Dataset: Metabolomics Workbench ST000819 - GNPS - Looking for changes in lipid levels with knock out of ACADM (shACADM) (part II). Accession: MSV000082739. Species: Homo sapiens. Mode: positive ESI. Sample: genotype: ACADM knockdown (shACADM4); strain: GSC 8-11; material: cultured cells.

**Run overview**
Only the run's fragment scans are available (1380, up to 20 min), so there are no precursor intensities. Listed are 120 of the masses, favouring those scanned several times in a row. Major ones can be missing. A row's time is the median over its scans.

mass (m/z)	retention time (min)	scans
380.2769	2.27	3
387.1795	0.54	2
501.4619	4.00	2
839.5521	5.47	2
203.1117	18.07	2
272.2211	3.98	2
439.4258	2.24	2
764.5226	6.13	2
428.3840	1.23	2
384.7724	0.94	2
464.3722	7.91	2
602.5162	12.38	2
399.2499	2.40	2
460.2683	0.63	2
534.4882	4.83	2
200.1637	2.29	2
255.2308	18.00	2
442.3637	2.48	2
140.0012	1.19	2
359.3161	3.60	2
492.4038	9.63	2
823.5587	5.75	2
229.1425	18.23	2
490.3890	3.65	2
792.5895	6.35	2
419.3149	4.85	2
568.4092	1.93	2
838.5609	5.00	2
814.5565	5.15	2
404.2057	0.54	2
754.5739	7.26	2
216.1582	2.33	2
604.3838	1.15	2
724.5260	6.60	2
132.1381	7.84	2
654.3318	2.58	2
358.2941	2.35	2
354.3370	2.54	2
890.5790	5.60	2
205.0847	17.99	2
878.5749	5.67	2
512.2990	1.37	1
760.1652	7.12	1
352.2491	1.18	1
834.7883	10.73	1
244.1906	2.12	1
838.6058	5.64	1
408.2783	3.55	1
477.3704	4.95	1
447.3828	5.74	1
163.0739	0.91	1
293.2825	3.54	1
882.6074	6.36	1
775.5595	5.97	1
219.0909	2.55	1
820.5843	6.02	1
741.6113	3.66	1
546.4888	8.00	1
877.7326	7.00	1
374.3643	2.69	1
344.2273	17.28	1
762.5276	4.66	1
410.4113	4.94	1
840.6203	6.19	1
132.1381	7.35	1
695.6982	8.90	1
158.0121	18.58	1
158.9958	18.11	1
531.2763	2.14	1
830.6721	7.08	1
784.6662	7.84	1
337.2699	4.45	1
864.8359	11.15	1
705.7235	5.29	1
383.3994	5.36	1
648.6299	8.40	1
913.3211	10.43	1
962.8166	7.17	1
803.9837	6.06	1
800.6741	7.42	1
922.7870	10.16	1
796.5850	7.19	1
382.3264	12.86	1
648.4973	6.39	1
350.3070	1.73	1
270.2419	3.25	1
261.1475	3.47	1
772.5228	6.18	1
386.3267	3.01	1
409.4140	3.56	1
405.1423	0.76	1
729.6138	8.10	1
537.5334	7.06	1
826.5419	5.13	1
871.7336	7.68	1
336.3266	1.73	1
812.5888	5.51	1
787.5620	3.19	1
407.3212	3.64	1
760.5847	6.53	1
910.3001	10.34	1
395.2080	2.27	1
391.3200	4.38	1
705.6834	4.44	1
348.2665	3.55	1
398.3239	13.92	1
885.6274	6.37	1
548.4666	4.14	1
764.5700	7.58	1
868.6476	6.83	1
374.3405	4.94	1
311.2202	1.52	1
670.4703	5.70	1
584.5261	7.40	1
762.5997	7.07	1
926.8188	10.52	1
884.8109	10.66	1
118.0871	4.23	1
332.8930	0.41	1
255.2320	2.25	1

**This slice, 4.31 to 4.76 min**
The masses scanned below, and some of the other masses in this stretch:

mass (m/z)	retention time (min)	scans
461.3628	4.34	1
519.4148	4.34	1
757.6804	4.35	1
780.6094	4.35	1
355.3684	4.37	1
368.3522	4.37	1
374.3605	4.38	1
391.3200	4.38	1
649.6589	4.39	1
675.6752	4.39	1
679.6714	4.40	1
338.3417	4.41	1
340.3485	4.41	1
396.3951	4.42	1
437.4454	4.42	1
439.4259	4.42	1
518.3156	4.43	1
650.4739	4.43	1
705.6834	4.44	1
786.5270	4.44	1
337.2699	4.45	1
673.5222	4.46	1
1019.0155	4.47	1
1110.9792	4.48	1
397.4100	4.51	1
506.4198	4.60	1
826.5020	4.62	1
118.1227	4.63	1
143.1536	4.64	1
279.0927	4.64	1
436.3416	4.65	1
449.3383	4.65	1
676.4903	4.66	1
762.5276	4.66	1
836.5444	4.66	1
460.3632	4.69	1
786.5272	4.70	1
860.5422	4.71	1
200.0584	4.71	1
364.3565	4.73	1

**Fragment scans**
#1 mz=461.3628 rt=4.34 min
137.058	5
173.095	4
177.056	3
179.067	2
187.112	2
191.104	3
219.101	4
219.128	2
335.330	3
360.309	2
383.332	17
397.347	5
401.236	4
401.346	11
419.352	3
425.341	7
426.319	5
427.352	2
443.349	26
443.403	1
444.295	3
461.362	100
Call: Likely formula C29H48O4 ([M+H]+, ion C29H49O4+).

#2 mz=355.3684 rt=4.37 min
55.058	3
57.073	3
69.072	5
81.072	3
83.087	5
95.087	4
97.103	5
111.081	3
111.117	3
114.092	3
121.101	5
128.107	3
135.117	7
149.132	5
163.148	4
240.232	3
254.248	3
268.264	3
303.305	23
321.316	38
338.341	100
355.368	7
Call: Tentative composition C22H47N2O+.
Peak assignments: 121.101 = C9H13+ | 135.117 = C10H15+ | 149.132 = C11H17+ | 338.341 = C22H44NO+ (loss of NH3) | 355.368 = C22H47N2O+ precursor

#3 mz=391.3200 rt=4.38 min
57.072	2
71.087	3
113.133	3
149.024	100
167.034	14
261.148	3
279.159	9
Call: Tentative composition C25H43O3+. This spectrum alone may not be enough to confirm it.

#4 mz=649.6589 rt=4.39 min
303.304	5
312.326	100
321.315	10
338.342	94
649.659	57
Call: Tentative composition C42H85N2O2+.
Peak assignments: 303.304 = C22H39+ | 312.326 = C20H42NO+ | 321.315 = C22H41O+ | 338.342 = C22H44NO+ | 649.659 = C42H85N2O2+ precursor

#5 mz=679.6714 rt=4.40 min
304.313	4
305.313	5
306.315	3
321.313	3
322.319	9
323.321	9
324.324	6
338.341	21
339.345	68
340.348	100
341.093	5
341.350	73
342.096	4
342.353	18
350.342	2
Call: Tentative composition C43H87N2O3+. A better scan would help confirm this.

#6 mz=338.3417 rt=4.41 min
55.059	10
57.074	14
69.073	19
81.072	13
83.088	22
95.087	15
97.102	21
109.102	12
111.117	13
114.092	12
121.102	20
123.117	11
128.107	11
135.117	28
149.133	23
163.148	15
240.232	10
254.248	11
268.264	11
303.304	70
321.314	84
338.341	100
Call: A weak lead: FA 22:1 amide, C22H43NO, [M+H]+.
Peak assignments: 97.102 = C7H13+ | 111.117 = C8H15+ | 114.092 = C6H12NO+ | 121.102 = C9H13+ | 123.117 = C9H15+ | 128.107 = C7H14NO+ | 135.117 = C10H15+ | 149.133 = C11H17+ | 163.148 = C12H19+ | 240.232 = C15H30NO+ (loss of C7H14) | 254.248 = C16H32NO+ (loss of C6H12) | 268.264 = C17H34NO+ (loss of C5H10) | 303.304 = C22H39+ (loss of H2O + NH3) | 321.314 = C22H41O+ (loss of NH3) | 338.341 = C22H44NO+ precursor

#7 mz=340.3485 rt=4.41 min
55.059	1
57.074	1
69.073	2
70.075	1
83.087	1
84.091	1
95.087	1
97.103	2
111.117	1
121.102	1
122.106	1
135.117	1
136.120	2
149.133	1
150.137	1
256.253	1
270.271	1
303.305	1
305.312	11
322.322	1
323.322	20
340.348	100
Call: The ion is C22H44NO+. The selected precursor is its M+2 isotope peak.

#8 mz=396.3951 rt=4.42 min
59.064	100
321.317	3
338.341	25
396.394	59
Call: Tentative composition C24H50N3O+. This ion alone may not settle the call. Some main peaks are unassigned, so the spectrum may be mixed.

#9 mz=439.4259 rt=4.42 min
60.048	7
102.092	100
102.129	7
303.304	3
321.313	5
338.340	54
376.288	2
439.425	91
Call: Formula candidates: C27H55N2O2+, score 0.52. If right, neutral C27H54N2O2, [M+H]+. Under C27H55N2O2+: assigned ions: 338.340 C22H44NO+, 102.129 C6H16N+, 102.092 C5H12NO+.

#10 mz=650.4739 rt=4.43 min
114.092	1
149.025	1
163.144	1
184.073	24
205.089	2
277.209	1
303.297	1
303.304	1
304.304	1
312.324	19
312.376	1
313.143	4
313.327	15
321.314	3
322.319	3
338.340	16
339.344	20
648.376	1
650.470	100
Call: [M+H]+ of PC 26:0, C34H68NO8P (rule-based lipid annotation). Only the total of carbons and double bonds is known.
Peak assignments: 184.073 = C5H15NO4P+ | 321.314 = C22H41O+ | 338.340 = C22H44NO+ | 650.470 = C34H69NO8P+ precursor

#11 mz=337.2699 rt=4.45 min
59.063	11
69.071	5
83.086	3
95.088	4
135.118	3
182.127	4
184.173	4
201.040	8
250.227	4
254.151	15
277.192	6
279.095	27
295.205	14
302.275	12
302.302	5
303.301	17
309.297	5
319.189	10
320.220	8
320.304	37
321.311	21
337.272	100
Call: By mass alone: 135.118 C10H15+, 83.086 C6H11+.

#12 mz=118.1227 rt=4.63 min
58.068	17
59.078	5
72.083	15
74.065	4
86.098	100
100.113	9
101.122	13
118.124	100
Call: Tentative composition C6H16NO+. This spectrum alone may not be enough to confirm it. Some main peaks are unassigned, so the spectrum may be mixed.

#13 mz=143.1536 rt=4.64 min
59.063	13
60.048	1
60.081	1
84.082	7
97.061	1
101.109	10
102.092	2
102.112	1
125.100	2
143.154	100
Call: Tentative composition C8H19N2+. This spectrum alone may not be enough to confirm it.

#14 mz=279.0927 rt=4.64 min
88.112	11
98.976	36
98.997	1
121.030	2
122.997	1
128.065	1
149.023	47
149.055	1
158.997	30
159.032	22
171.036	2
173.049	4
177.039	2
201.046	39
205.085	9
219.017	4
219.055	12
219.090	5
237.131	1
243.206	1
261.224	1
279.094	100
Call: The ion is C18H16OP+. Some main peaks are unassigned, so the spectrum may be mixed.

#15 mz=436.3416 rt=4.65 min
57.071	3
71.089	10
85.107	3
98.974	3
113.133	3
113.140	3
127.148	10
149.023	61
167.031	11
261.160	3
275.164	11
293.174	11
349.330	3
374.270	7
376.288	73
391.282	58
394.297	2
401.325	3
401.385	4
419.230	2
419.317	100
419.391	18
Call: Tentative composition C26H46NO4+. This ion alone may not settle the call.
Peak assignments: 127.148 = C9H19+ | 149.023 = C8H5O3+ | 293.174 = C17H25O4+ | 374.270 = C23H36NO3+ | 391.282 = C24H39O4+ (loss of C2H7N) | 419.317 = C26H43O4+ (loss of NH3)

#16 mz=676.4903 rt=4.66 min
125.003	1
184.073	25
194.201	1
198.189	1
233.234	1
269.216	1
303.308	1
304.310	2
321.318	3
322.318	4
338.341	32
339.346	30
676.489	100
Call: phosphatidylcholine; PC 28:1; C36H70NO8P; [M+H]+.
Peak assignments: 184.073 = C5H15NO4P+ | 338.341 = C22H44NO+ | 676.489 = C36H71NO8P+ precursor

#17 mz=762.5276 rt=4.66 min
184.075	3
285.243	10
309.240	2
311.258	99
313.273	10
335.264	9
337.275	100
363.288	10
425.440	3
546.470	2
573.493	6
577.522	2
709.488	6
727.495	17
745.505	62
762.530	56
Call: Tentative composition C40H77NO10P+.
Peak assignments: 285.243 = C17H33O3+ | 311.258 = C19H35O3+ | 313.273 = C19H37O3+ | 337.275 = C21H37O3+ | 363.288 = C23H39O3+ | 727.495 = C40H72O9P+ (loss of H2O + NH3) | 745.505 = C40H74O10P+ (loss of NH3) | 762.530 = C40H77NO10P+ precursor

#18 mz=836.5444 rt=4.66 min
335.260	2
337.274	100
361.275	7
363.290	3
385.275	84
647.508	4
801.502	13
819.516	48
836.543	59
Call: Likely formula C46H75O10P ([M+NH4]+, ion C46H79NO10P+).
Peak assignments: 337.274 = C21H37O3+ | 361.275 = C23H37O3+ | 385.275 = C25H37O3+ | 801.502 = C46H74O9P+ (loss of H2O + NH3) | 819.516 = C46H76O10P+ (loss of NH3) | 836.543 = C46H79NO10P+ precursor

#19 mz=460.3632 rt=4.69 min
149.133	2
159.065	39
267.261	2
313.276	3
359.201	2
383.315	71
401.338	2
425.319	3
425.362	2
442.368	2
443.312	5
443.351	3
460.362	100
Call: Tentative composition C25H50NO6+.
Peak assignments: 159.065 = C7H11O4+ | 383.315 = C23H43O4+ (loss of C2H7NO2) | 460.362 = C25H50NO6+ precursor

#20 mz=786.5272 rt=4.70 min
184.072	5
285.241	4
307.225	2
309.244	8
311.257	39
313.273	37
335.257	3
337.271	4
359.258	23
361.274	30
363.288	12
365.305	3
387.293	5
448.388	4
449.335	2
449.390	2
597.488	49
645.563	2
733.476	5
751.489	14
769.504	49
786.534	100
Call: Fragments are those of a phosphatidylglycerol (or its isomer BMP). Mass fits PG 36:5, C42H73O10P, as [M+NH4]+.
Peak assignments: 285.241 = C17H33O3+ | 309.244 = C19H33O3+ | 311.257 = C19H35O3+ | 313.273 = C19H37O3+ | 335.257 = C21H35O3+ | 359.258 = C23H35O3+ | 361.274 = C23H37O3+ | 363.288 = C23H39O3+ | 365.305 = C23H41O3+ | 733.476 = C42H70O8P+ (loss of 2 H2O + NH3) | 751.489 = C42H72O9P+ (loss of H2O + NH3) | 769.504 = C42H74O10P+ (loss of NH3) | 786.534 = C42H77NO10P+ precursor

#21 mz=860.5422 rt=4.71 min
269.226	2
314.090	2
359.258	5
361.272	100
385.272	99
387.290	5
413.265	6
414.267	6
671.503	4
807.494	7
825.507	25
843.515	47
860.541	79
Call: Tentative composition C48H79NO10P+.
Peak assignments: 359.258 = C23H35O3+ | 361.272 = C23H37O3+ | 387.290 = C25H39O3+ | 413.265 = C19H42O7P+ | 807.494 = C48H72O8P+ (loss of 2 H2O + NH3) | 825.507 = C48H74O9P+ (loss of H2O + NH3) | 843.515 = C48H76O10P+ (loss of NH3) | 860.541 = C48H79NO10P+ precursor

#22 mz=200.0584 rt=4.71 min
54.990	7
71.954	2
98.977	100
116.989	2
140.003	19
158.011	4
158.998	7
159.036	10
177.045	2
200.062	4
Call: Reads as calcium adduct ion (CaC7H14NO3+).

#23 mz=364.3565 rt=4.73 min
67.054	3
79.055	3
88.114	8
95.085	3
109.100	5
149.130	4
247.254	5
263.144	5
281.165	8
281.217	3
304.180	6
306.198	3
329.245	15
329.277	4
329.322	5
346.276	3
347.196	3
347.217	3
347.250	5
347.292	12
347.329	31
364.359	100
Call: Tentative composition C24H46NO+.

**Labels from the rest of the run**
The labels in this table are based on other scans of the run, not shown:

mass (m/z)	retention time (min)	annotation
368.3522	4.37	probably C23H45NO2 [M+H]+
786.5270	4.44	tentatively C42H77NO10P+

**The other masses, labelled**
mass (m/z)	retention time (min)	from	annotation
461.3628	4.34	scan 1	probably C29H48O4 [M+H]+
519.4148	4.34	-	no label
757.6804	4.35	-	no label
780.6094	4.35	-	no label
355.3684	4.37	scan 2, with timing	probably [M+NH4]+ of the molecule that gives 338.3417 (tentatively FA 22:1 amide), usually a lab contaminant
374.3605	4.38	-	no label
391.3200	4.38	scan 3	tentatively C25H43O3+
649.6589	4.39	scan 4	tentatively C42H85N2O2+
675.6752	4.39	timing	probably [2M+H]+ of the molecule that gives 338.3417 (tentatively FA 22:1 amide), usually a lab contaminant
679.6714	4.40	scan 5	tentatively C43H87N2O3+
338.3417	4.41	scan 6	tentatively FA 22:1 amide, C22H43NO [M+H]+, usually a lab contaminant
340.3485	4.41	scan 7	perhaps an isotope peak of C22H44NO+
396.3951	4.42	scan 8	tentatively C24H50N3O+ (the spectrum may be mixed)
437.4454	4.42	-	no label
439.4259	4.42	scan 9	no label
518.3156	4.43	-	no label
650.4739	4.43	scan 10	PC 26:0, C34H68NO8P [M+H]+
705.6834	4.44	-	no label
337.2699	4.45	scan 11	no label
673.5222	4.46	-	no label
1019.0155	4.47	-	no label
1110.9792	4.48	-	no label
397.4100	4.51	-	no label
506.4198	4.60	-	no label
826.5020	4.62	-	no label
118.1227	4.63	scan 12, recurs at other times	tentatively C6H16NO+ (the spectrum may be mixed) (perhaps background, or a peak's tail)
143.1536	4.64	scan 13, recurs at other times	tentatively C8H19N2+ (perhaps background, or a peak's tail)
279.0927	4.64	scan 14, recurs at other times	probably C18H16OP+ (the spectrum may be mixed) (perhaps background, or a peak's tail)
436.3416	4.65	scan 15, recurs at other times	tentatively C26H46NO4+ (perhaps background, or a peak's tail)
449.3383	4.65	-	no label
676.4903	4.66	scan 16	PC 28:1, C36H70NO8P [M+H]+
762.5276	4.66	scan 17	tentatively C40H77NO10P+
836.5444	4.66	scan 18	probably C46H75O10P [M+NH4]+
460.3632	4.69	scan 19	tentatively C25H50NO6+
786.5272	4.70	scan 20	PG 36:5 or its isomer BMP, C42H73O10P [M+NH4]+
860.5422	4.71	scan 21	tentatively C48H79NO10P+
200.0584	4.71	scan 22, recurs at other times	probably a calcium adduct ion (perhaps background, or a peak's tail)
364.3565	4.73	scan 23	tentatively C24H46NO+

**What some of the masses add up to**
- At 4.41 min, 3 masses probably come from one molecule, tentatively FA 22:1 amide (C22H43NO), usually a lab contaminant: 338.3417 [M+H]+, 355.3684 [M+NH4]+ and 675.6752 [2M+H]+.